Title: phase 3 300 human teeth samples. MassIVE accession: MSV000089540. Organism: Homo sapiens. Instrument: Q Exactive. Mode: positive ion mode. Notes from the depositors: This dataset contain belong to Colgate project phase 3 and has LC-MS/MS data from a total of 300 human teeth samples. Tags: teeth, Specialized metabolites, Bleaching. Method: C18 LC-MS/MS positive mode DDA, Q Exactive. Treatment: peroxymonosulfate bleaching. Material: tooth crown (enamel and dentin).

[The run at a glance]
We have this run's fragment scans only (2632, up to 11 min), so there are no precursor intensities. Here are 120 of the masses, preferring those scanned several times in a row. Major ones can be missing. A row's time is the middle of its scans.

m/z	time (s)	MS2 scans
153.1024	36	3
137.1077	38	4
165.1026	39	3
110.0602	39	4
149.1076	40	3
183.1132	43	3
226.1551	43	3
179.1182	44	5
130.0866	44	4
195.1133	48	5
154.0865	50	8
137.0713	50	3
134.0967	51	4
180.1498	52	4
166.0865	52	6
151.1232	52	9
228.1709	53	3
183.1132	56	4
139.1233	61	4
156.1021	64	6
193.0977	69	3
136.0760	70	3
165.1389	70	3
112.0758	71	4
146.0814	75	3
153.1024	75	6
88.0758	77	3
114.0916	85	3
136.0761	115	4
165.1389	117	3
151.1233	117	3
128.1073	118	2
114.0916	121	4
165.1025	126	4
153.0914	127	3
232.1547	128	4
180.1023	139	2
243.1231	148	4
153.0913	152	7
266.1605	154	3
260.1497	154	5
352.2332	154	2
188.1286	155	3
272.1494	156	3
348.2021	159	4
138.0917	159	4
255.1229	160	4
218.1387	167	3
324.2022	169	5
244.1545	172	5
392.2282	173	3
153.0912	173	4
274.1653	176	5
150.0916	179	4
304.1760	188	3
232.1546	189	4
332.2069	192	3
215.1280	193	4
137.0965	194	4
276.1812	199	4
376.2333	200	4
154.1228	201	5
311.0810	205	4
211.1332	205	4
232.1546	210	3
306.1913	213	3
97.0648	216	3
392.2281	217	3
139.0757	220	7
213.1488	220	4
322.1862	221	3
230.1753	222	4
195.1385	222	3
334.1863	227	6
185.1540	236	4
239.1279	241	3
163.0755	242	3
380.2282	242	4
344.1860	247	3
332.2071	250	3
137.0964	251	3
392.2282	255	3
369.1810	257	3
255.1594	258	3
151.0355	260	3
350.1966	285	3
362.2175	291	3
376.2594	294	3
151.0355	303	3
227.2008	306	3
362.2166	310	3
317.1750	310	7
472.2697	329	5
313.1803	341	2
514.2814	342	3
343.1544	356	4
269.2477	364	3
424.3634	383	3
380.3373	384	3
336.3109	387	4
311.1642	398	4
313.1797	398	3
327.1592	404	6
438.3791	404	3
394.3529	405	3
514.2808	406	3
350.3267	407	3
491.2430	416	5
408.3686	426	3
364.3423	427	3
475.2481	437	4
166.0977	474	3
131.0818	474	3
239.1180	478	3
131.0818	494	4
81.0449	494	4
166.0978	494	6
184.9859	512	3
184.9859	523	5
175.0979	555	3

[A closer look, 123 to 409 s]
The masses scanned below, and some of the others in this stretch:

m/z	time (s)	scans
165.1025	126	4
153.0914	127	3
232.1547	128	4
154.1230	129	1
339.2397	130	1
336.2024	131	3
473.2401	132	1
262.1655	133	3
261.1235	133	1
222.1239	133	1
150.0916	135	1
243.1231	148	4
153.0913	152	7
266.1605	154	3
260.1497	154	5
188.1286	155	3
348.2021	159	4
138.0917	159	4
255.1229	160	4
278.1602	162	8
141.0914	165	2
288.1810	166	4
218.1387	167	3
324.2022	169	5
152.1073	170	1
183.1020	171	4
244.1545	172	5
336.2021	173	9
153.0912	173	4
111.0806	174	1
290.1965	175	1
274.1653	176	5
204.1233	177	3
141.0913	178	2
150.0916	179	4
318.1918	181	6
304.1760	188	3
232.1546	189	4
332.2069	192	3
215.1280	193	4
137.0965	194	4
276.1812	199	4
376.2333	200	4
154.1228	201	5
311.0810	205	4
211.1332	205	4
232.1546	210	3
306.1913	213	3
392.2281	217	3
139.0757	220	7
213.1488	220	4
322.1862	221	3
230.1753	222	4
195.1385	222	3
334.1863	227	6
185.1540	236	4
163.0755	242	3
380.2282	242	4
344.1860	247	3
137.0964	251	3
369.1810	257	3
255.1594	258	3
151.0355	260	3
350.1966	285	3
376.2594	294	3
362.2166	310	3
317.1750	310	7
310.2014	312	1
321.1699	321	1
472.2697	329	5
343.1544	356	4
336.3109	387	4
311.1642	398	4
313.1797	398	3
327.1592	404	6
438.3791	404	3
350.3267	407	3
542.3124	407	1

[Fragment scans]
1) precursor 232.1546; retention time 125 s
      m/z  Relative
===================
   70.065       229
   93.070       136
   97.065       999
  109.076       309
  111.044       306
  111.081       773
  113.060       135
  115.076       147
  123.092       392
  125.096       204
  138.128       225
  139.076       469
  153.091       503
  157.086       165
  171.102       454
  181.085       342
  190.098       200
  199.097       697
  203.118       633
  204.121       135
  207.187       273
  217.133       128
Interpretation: Composition C11H22NO4+; not identified further.
Annotated peaks:
171.102 C9H15O3+ loss of C2H7NO
157.086 C8H13O3+ loss of C3H9NO
153.091 C9H13O2+
139.076 C8H11O2+
125.096 C8H13O+
115.076 C6H11O2+
113.060 C6H9O2+
111.081 C7H11O+
111.044 C6H7O2+
97.065 C6H9O+
93.070 C7H9+

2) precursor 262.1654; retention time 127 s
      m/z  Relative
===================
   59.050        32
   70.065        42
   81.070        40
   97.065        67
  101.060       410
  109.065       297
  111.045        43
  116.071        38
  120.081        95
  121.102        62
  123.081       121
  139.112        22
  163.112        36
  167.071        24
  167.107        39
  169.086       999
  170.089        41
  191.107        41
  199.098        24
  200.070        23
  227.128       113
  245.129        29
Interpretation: Likely formula C12H20O5 ([M+NH4]+, ion C12H24NO5+).
Annotated peaks:
227.128 C12H19O4+ loss of H2O + NH3
191.107 C12H15O2+
169.086 C9H13O3+
121.102 C9H13+
111.045 C6H7O2+
109.065 C7H9O+
101.060 C5H9O2+
97.065 C6H9O+
81.070 C6H9+

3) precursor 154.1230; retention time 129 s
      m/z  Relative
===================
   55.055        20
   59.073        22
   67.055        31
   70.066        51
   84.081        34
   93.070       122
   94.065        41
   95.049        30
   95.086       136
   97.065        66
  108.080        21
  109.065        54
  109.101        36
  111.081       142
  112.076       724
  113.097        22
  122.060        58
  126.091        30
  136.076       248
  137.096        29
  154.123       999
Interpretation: Composition C9H16NO+; not identified further.
Annotated peaks:
154.123 C9H16NO+ (precursor)
137.096 C9H13O+ loss of NH3
126.091 C7H12NO+ loss of C2H4
112.076 C6H10NO+ loss of C3H6
111.081 C7H11O+ loss of C2H5N
109.101 C8H13+ loss of CH3NO
109.065 C7H9O+ loss of C2H7N
97.065 C6H9O+ loss of C3H7N
95.086 C7H11+ loss of C2H5NO
95.049 C6H7O+ loss of C3H9N
94.065 C6H8N+ loss of C3H8O
93.070 C7H9+ loss of C2H7NO
84.081 C5H10N+ loss of C4H6O
70.066 C4H8N+ loss of C5H8O
67.055 C5H7+ loss of C4H9NO

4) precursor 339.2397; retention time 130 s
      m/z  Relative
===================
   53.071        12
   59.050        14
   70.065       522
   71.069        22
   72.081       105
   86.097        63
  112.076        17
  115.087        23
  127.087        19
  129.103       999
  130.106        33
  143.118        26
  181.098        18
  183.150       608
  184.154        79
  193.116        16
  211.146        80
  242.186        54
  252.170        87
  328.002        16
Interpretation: Likely formula C17H30N4O3 ([M+H]+, ion C17H31N4O3+). Likely class: Carboxylic acids and derivatives.
Annotated peaks:
252.170 C13H22N3O2+ loss of C4H9NO
242.186 C12H24N3O2+ loss of C5H7NO
183.150 C10H19N2O+
129.103 C6H13N2O+
86.097 C5H12N+
72.081 C4H10N+
70.065 C4H8N+

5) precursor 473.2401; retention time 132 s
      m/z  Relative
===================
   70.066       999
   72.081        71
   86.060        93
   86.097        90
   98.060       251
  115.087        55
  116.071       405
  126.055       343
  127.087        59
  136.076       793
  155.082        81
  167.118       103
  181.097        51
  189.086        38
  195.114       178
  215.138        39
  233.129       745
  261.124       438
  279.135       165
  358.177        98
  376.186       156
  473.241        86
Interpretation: Likely formula C24H32N4O6 ([M+H]+, ion C24H33N4O6+). Likely class: Polypeptides.
Annotated peaks:
473.241 C24H33N4O6+ (precursor)
358.177 C19H24N3O4+
279.135 C14H19N2O4+
261.124 C14H17N2O3+
233.129 C13H17N2O2+
195.114 C10H15N2O2+
181.097 C9H13N2O2+
167.118 C9H15N2O+
155.082 C7H11N2O2+
136.076 C8H10NO+
127.087 C6H11N2O+
126.055 C6H8NO2+
116.071 C5H10NO2+
115.087 C5H11N2O+
98.060 C5H8NO+
86.097 C5H12N+
86.060 C4H8NO+
72.081 C4H10N+
70.066 C4H8N+
Structure candidates for C24H32N4O6 [M+H]+, most likely first:
O=C(O)C1CCCN1C(=O)C(Cc1ccc(O)cc1)NC(=O)C1CCCN1C(=O)C1CCCN1 (in silico) (0.23)
none of these (0.77)

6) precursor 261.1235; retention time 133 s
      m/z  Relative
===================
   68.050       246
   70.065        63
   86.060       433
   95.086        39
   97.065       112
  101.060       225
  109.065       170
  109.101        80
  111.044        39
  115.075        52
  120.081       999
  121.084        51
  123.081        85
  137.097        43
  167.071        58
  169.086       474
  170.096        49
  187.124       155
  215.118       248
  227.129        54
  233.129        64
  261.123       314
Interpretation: Composition C14H17N2O3+; not identified further. Likely class: Carboxylic acids and derivatives.
Annotated peaks:
261.123 C14H17N2O3+ (precursor)
233.129 C13H17N2O2+ loss of CO
215.118 C13H15N2O+ loss of CH2O2
187.124 C12H15N2+ loss of C2H2O3
170.096 C12H12N+ loss of C2H5NO3
169.086 C9H13O3+ loss of C5H4N2
167.071 C9H11O3+ loss of C5H6N2
137.097 C9H13O+
120.081 C8H10N+
115.075 C6H11O2+
109.101 C8H13+
109.065 C7H9O+
101.060 C5H9O2+
97.065 C6H9O+
86.060 C4H8NO+
70.065 C4H8N+
68.050 C4H6N+

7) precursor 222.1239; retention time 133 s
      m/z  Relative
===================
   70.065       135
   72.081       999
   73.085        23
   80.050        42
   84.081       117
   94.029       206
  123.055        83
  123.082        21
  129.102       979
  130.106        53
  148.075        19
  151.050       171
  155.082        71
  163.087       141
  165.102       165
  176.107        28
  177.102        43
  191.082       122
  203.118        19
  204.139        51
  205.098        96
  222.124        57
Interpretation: Likely formula C11H15N3O2 ([M+H]+, ion C11H16N3O2+). Likely class: Carboxylic acids and derivatives.
Annotated peaks:
222.124 C11H16N3O2+ (precursor)
205.098 C11H13N2O2+ loss of NH3
191.082 C10H11N2O2+ loss of CH5N
177.102 C10H13N2O+ loss of CH3NO
165.102 C9H13N2O+ loss of C2H3NO
163.087 C9H11N2O+ loss of C2H5NO
155.082 C7H11N2O2+ loss of C4H5N
151.050 C7H7N2O2+ loss of C4H9N
129.102 C6H13N2O+ loss of C5H3NO
123.055 C6H7N2O+ loss of C5H9NO
94.029 C5H4NO+
84.081 C5H10N+
80.050 C5H6N+
72.081 C4H10N+
70.065 C4H8N+

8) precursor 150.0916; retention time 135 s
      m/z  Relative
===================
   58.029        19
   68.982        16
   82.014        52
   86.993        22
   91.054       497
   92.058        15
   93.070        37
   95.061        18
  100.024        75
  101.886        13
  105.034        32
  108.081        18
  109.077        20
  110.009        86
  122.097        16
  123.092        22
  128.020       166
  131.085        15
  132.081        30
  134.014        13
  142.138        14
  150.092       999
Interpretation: Composition C9H12NO+; not identified further. Likely class: Benzene and substituted derivatives.
Annotated peaks:
150.092 C9H12NO+ (precursor)
132.081 C9H10N+ loss of H2O
105.034 C7H5O+ loss of C2H7N
93.070 C7H9+ loss of C2H3NO
91.054 C7H7+ loss of C2H5NO

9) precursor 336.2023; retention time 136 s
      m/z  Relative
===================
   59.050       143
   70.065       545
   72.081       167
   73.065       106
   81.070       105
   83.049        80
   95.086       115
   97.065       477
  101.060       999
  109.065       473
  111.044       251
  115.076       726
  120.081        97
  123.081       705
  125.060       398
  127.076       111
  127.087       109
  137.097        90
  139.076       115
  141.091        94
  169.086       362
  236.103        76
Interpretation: Composition C15H30NO7+; not identified further.
Annotated peaks:
169.086 C9H13O3+
141.091 C8H13O2+
139.076 C8H11O2+
137.097 C9H13O+
127.076 C7H11O2+
125.060 C7H9O2+
115.076 C6H11O2+
111.044 C6H7O2+
109.065 C7H9O+
101.060 C5H9O2+
97.065 C6H9O+
95.086 C7H11+
83.049 C5H7O+
81.070 C6H9+
73.065 C4H9O+
59.050 C3H7O+

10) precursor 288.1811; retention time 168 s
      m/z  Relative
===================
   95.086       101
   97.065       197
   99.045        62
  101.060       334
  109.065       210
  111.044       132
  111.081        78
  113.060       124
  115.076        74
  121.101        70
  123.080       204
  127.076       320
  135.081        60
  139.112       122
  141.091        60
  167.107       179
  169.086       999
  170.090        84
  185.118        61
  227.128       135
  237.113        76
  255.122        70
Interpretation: Likely formula C14H22O5 ([M+NH4]+, ion C14H26NO5+).
Annotated peaks:
227.128 C12H19O4+ loss of C2H7NO
185.118 C10H17O3+
169.086 C9H13O3+
167.107 C10H15O2+
141.091 C8H13O2+
139.112 C9H15O+
135.081 C9H11O+
127.076 C7H11O2+
121.101 C9H13+
115.076 C6H11O2+
113.060 C6H9O2+
111.081 C7H11O+
111.044 C6H7O2+
109.065 C7H9O+
101.060 C5H9O2+
99.045 C5H7O2+
97.065 C6H9O+
95.086 C7H11+

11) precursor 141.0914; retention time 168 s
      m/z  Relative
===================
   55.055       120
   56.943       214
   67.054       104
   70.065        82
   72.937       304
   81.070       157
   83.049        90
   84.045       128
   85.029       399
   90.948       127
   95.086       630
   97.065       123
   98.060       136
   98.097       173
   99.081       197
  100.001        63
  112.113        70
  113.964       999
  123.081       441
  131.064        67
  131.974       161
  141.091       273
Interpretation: Likely formula C8H12O2 ([M+H]+, ion C8H13O2+).

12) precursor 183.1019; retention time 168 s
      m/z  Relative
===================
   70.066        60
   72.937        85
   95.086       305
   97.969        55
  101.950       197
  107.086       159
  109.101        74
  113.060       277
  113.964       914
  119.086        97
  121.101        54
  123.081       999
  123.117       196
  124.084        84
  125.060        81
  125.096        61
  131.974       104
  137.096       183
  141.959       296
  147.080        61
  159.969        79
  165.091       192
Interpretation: Likely formula C10H14O3 ([M+H]+, ion C10H15O3+).
Annotated peaks:
165.091 C10H13O2+ loss of H2O
147.080 C10H11O+ loss of 2 H2O
137.096 C9H13O+ loss of CH2O2
125.096 C8H13O+ loss of C2H2O2
125.060 C7H9O2+ loss of C3H6O
121.101 C9H13+ loss of CH2O3
119.086 C9H11+ loss of CH2O2 + H2O
113.060 C6H9O2+ loss of C4H6O
109.101 C8H13+ loss of C2H2O3
107.086 C8H11+ loss of C2H4O3
95.086 C7H11+ loss of C3H4O3

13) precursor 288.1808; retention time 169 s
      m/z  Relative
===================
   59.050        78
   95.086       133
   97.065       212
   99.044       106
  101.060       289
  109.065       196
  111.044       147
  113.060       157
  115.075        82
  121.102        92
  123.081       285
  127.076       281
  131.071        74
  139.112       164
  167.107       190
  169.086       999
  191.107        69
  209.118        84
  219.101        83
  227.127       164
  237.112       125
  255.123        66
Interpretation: Likely formula C14H22O5 ([M+NH4]+, ion C14H26NO5+).
Annotated peaks:
227.127 C12H19O4+ loss of C2H7NO
209.118 C12H17O3+
191.107 C12H15O2+
169.086 C9H13O3+
167.107 C10H15O2+
139.112 C9H15O+
131.071 C6H11O3+
127.076 C7H11O2+
121.102 C9H13+
115.075 C6H11O2+
113.060 C6H9O2+
111.044 C6H7O2+
109.065 C7H9O+
101.060 C5H9O2+
99.044 C5H7O2+
97.065 C6H9O+
95.086 C7H11+
59.050 C3H7O+

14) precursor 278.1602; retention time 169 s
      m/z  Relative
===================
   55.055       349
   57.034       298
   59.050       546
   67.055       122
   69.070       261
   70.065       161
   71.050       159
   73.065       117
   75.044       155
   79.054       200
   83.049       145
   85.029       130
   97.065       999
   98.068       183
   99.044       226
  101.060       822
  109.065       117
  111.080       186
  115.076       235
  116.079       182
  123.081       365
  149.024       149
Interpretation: Likely formula C12H20O6 ([M+NH4]+, ion C12H24NO6+).
Annotated peaks:
149.024 C8H5O3+
115.076 C6H11O2+
111.080 C7H11O+
109.065 C7H9O+
101.060 C5H9O2+
99.044 C5H7O2+
97.065 C6H9O+
85.029 C4H5O2+
83.049 C5H7O+
79.054 C6H7+
75.044 C3H7O2+
73.065 C4H9O+
71.050 C4H7O+
69.070 C5H9+
67.055 C5H7+
59.050 C3H7O+
57.034 C3H5O+
55.055 C4H7+

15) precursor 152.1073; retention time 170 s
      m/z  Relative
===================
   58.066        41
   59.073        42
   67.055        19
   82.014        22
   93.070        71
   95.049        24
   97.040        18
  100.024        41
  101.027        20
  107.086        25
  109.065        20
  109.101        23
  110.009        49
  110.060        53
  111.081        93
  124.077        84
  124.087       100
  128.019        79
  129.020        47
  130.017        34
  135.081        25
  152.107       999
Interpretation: Best ion formula, uncertain: C9H14NO+.
Annotated peaks:
152.107 C9H14NO+ (precursor)
135.081 C9H11O+ loss of NH3
124.077 C7H10NO+ loss of C2H4
111.081 C7H11O+ loss of C2H3N
110.060 C6H8NO+ loss of C3H6
109.101 C8H13+ loss of HNCO
109.065 C7H9O+ loss of C2H5N
107.086 C8H11+ loss of CH3NO
95.049 C6H7O+ loss of C3H7N
93.070 C7H9+ loss of C2H5NO
67.055 C5H7+ loss of C4H7NO
58.066 C3H8N+ loss of C6H6O

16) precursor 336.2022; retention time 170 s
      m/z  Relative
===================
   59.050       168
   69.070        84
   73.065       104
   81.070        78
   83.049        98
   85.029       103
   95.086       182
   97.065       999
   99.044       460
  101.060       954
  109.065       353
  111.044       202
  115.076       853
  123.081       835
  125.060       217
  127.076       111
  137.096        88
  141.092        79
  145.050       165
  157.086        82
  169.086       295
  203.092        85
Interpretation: Likely formula C15H26O7 ([M+NH4]+, ion C15H30NO7+).
Annotated peaks:
203.092 C9H15O5+
169.086 C9H13O3+
157.086 C8H13O3+
145.050 C6H9O4+
141.092 C8H13O2+
137.096 C9H13O+
127.076 C7H11O2+
125.060 C7H9O2+
115.076 C6H11O2+
111.044 C6H7O2+
109.065 C7H9O+
101.060 C5H9O2+
99.044 C5H7O2+
97.065 C6H9O+
95.086 C7H11+
85.029 C4H5O2+
83.049 C5H7O+
81.070 C6H9+
73.065 C4H9O+
69.070 C5H9+
59.050 C3H7O+

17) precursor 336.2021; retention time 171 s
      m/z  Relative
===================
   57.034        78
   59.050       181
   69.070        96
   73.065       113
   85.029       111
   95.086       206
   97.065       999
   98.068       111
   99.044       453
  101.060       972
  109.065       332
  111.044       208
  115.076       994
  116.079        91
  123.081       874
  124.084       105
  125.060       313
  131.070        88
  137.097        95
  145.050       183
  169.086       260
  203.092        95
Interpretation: Likely formula C15H26O7 ([M+NH4]+, ion C15H30NO7+).
Annotated peaks:
203.092 C9H15O5+
169.086 C9H13O3+
145.050 C6H9O4+
137.097 C9H13O+
131.070 C6H11O3+
125.060 C7H9O2+
115.076 C6H11O2+
111.044 C6H7O2+
109.065 C7H9O+
101.060 C5H9O2+
99.044 C5H7O2+
97.065 C6H9O+
95.086 C7H11+
85.029 C4H5O2+
73.065 C4H9O+
69.070 C5H9+
59.050 C3H7O+
57.034 C3H5O+

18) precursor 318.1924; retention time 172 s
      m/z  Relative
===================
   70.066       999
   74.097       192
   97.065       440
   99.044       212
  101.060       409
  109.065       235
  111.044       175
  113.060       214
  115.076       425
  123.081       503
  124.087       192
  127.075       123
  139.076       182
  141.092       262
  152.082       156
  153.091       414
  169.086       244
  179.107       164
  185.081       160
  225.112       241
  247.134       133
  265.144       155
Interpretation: Composition C15H28NO6+; not identified further. This scan alone may not settle the call.
Annotated peaks:
265.144 C15H21O4+ loss of 2 H2O + NH3
247.134 C15H19O3+
225.112 C12H17O4+
185.081 C9H13O4+
169.086 C9H13O3+
153.091 C9H13O2+
141.092 C8H13O2+
139.076 C8H11O2+
127.075 C7H11O2+
115.076 C6H11O2+
113.060 C6H9O2+
111.044 C6H7O2+
109.065 C7H9O+
101.060 C5H9O2+
99.044 C5H7O2+
97.065 C6H9O+

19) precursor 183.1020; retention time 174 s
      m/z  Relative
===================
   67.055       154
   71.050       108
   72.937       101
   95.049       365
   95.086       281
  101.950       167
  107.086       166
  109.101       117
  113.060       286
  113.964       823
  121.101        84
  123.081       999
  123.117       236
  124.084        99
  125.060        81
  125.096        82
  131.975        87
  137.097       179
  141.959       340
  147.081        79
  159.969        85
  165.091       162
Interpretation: Likely formula C10H14O3 ([M+H]+, ion C10H15O3+).
Annotated peaks:
165.091 C10H13O2+ loss of H2O
147.081 C10H11O+ loss of 2 H2O
137.097 C9H13O+ loss of CH2O2
125.096 C8H13O+ loss of C2H2O2
125.060 C7H9O2+ loss of C3H6O
121.101 C9H13+ loss of CH2O3
113.060 C6H9O2+ loss of C4H6O
109.101 C8H13+ loss of C2H2O3
107.086 C8H11+ loss of C2H4O3
95.086 C7H11+ loss of C3H4O3
95.049 C6H7O+ loss of C4H8O2
71.050 C4H7O+
67.055 C5H7+

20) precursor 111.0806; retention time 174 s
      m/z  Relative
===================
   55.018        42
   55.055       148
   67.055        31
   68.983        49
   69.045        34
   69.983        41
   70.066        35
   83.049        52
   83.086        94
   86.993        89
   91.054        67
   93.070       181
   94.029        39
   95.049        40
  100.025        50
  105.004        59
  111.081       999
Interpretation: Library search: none. No confident formula. Neutral losses: H2O to 93.070, CO to 83.086, C2H4 to 83.049, C4H8 to 55.018. By mass alone: 95.049 C6H7O+, 93.070 C7H9+, 83.086 C6H11+, 83.049 C5H7O+, 70.066 C4H8N+, 69.045 C3H5N2+, 67.055 C5H7+, 55.055 C4H7+, 55.018 C3H3O+. Possible markers: 70.066 (proline immonium).

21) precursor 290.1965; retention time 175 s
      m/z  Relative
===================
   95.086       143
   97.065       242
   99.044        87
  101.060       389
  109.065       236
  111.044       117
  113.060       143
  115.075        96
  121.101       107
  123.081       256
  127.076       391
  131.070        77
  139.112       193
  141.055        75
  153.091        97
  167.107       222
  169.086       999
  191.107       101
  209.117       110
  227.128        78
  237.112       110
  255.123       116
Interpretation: Likely formula C14H24O5 ([M+NH4]+, ion C14H28NO5+).
Annotated peaks:
227.128 C12H19O4+
209.117 C12H17O3+
191.107 C12H15O2+
153.091 C9H13O2+
141.055 C7H9O3+
139.112 C9H15O+
131.070 C6H11O3+
127.076 C7H11O2+
121.101 C9H13+
115.075 C6H11O2+
113.060 C6H9O2+
111.044 C6H7O2+
109.065 C7H9O+
101.060 C5H9O2+
99.044 C5H7O2+
97.065 C6H9O+
95.086 C7H11+

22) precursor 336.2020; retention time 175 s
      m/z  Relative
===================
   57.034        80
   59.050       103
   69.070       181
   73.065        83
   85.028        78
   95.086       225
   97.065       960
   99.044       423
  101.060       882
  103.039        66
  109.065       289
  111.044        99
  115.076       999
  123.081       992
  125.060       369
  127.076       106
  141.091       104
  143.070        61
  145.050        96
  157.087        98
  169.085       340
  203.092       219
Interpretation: Likely formula C15H26O7 ([M+NH4]+, ion C15H30NO7+).
Annotated peaks:
203.092 C9H15O5+
169.085 C9H13O3+
157.087 C8H13O3+
145.050 C6H9O4+
143.070 C7H11O3+
141.091 C8H13O2+
127.076 C7H11O2+
125.060 C7H9O2+
115.076 C6H11O2+
111.044 C6H7O2+
109.065 C7H9O+
103.039 C4H7O3+
101.060 C5H9O2+
99.044 C5H7O2+
97.065 C6H9O+
95.086 C7H11+
85.028 C4H5O2+
73.065 C4H9O+
69.070 C5H9+
59.050 C3H7O+
57.034 C3H5O+

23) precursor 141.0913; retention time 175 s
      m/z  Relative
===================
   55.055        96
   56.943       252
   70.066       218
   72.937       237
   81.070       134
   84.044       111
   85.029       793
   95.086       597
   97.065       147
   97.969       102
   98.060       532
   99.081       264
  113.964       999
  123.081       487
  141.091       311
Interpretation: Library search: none. No confident formula. Neutral losses: C2H2O to 99.081, CH2O2 to 95.086, C4H8 to 85.029, C2H4O2 to 81.070. By mass alone: 99.081 C6H11O+, 98.060 C5H8NO+, 97.065 C6H9O+, 95.086 C7H11+, 85.029 C4H5O2+, 84.044 C4H6NO+, 81.070 C6H9+, 70.066 C4H8N+. Possible markers: 70.066 (proline immonium).

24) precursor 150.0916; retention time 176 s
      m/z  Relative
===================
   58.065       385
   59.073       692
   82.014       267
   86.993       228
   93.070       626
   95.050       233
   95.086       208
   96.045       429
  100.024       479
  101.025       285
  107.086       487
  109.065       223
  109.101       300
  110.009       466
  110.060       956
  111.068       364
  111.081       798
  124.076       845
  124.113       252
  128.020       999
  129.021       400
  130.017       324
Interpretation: Composition C9H12NO+; not identified further.
Annotated peaks:
124.076 C7H10NO+ loss of C2H2
111.081 C7H11O+ loss of C2HN
110.060 C6H8NO+ loss of C3H4
109.065 C7H9O+ loss of C2H3N
107.086 C8H11+ loss of HNCO
96.045 C5H6NO+ loss of C4H6
95.086 C7H11+ loss of C2HNO
95.050 C6H7O+ loss of C3H5N
93.070 C7H9+ loss of C2H3NO
58.065 C3H8N+ loss of C6H4O

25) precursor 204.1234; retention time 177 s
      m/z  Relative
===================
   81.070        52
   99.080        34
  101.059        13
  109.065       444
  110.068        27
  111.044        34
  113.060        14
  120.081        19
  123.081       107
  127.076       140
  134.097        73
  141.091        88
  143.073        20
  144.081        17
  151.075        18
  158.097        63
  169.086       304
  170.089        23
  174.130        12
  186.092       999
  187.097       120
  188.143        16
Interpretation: Likely formula C9H14O4 ([M+NH4]+, ion C9H18NO4+).

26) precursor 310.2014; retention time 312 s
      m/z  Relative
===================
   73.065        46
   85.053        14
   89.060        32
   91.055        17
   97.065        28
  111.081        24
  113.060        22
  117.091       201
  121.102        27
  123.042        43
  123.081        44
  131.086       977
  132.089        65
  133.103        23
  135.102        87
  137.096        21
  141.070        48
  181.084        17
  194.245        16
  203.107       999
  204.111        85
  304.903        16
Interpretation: Likely formula C17H24O4 ([M+NH4]+, ion C17H28NO4+).
Annotated peaks:
141.070 C11H9+
135.102 C6H15O3+
131.086 C10H11+
117.091 C6H13O2+
73.065 C4H9O+

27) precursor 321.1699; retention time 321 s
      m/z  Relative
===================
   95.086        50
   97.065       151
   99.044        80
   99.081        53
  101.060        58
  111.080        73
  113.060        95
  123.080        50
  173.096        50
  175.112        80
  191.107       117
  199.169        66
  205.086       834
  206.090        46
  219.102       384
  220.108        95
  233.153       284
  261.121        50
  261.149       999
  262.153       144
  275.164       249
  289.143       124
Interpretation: Likely formula C18H24O5 ([M+H]+, ion C18H25O5+).
Annotated peaks:
289.143 C17H21O4+ loss of CH4O
275.164 C17H23O3+ loss of CH2O2
261.149 C16H21O3+ loss of C2H4O2
233.153 C15H21O2+ loss of C3H4O3
219.102 C13H15O3+
205.086 C12H13O3+
191.107 C12H15O2+
175.112 C12H15O+
173.096 C12H13O+
113.060 C6H9O2+
111.080 C7H11O+
101.060 C5H9O2+
99.081 C6H11O+
99.044 C5H7O2+
97.065 C6H9O+
95.086 C7H11+

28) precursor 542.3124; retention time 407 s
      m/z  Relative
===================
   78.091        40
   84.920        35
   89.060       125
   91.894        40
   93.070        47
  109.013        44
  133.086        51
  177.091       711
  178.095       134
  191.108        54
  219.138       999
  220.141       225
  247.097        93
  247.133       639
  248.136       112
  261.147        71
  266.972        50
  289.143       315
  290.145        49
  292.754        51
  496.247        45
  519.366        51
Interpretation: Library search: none. No confident formula. By mass alone: 133.086 C6H13O3+, 89.060 C4H9O2+.

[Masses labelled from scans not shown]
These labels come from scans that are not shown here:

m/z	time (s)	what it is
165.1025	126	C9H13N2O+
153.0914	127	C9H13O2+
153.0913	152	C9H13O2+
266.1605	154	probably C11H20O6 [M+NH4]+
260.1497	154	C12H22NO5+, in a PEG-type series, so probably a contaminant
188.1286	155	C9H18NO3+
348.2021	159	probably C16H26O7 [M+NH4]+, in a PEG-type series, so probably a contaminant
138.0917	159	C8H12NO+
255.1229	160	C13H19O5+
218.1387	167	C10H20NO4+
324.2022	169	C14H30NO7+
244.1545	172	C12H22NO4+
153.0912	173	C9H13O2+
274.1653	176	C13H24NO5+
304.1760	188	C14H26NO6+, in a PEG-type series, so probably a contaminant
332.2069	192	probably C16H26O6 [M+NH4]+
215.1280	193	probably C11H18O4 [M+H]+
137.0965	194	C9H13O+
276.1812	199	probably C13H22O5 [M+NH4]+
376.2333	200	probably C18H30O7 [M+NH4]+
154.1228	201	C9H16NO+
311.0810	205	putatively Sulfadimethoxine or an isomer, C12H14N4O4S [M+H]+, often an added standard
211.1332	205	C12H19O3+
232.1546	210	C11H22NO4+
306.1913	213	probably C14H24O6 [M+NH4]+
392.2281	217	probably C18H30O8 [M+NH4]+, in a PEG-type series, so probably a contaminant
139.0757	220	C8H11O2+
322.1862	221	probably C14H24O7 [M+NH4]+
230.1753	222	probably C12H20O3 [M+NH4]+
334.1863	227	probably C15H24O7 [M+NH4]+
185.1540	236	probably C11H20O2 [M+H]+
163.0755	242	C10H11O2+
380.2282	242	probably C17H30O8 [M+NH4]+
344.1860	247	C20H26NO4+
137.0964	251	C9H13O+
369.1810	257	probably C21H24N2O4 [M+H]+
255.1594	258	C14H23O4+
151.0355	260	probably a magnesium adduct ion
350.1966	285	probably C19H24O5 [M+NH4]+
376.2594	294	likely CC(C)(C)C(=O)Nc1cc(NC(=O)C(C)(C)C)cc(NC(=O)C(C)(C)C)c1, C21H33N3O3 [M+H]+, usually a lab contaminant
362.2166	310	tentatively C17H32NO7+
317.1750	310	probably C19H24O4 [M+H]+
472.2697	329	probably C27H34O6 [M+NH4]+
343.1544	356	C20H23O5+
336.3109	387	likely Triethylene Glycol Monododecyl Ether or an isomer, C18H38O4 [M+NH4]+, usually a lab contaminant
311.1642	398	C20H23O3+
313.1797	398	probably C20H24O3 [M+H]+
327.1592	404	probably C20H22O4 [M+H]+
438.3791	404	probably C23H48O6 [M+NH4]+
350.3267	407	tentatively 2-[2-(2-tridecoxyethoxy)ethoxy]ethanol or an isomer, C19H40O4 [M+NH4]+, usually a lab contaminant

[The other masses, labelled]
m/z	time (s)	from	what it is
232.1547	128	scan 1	C11H22NO4+
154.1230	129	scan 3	C9H16NO+
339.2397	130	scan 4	probably C17H30N4O3 [M+H]+
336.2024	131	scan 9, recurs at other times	C15H30NO7+ (perhaps background, or a peak's tail)
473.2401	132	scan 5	probably C24H32N4O6 [M+H]+
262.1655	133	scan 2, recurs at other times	probably C12H20O5 [M+NH4]+ (perhaps background, or a peak's tail)
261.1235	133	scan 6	C14H17N2O3+
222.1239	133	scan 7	probably C11H15N3O2 [M+H]+
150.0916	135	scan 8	C9H12NO+
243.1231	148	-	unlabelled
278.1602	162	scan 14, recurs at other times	probably C12H20O6 [M+NH4]+ (perhaps background, or a peak's tail)
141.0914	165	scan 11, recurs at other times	probably C8H12O2 [M+H]+ (perhaps background, or a peak's tail)
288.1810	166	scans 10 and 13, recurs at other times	probably C14H22O5 [M+NH4]+ (perhaps background, or a peak's tail)
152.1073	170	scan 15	tentatively C9H14NO+
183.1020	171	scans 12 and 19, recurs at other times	probably C10H14O3 [M+H]+ (perhaps background, or a peak's tail)
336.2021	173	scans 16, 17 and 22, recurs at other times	probably C15H26O7 [M+NH4]+ (perhaps background, or a peak's tail)
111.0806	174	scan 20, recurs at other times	unlabelled (perhaps background, or a peak's tail)
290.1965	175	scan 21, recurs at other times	probably C14H24O5 [M+NH4]+ (perhaps background, or a peak's tail)
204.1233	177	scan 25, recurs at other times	probably C9H14O4 [M+NH4]+ (perhaps background, or a peak's tail)
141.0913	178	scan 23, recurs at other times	unlabelled (perhaps background, or a peak's tail)
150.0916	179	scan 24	C9H12NO+
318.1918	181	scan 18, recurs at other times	probably C15H28NO6+ (perhaps background, or a peak's tail)
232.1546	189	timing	probably [M+NH4]+ of the molecule that gives 215.1280 (C11H18O4)
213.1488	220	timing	probably [M+H]+ of the molecule that gives 230.1753 (C12H20O3)
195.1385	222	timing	probably [M+H-H2O]+ of the molecule that gives 230.1753 (C12H20O3)
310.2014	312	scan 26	probably C17H24O4 [M+NH4]+
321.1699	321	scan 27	probably C18H24O5 [M+H]+
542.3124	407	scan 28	unlabelled

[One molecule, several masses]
- At 193 s, 2 masses probably come from one molecule, C11H18O4: 215.1280 [M+H]+ and 232.1546 [M+NH4]+.
- At 222 s, 3 masses probably come from one molecule, C12H20O3: 230.1753 [M+NH4]+, 213.1488 [M+H]+ and 195.1385 [M+H-H2O]+.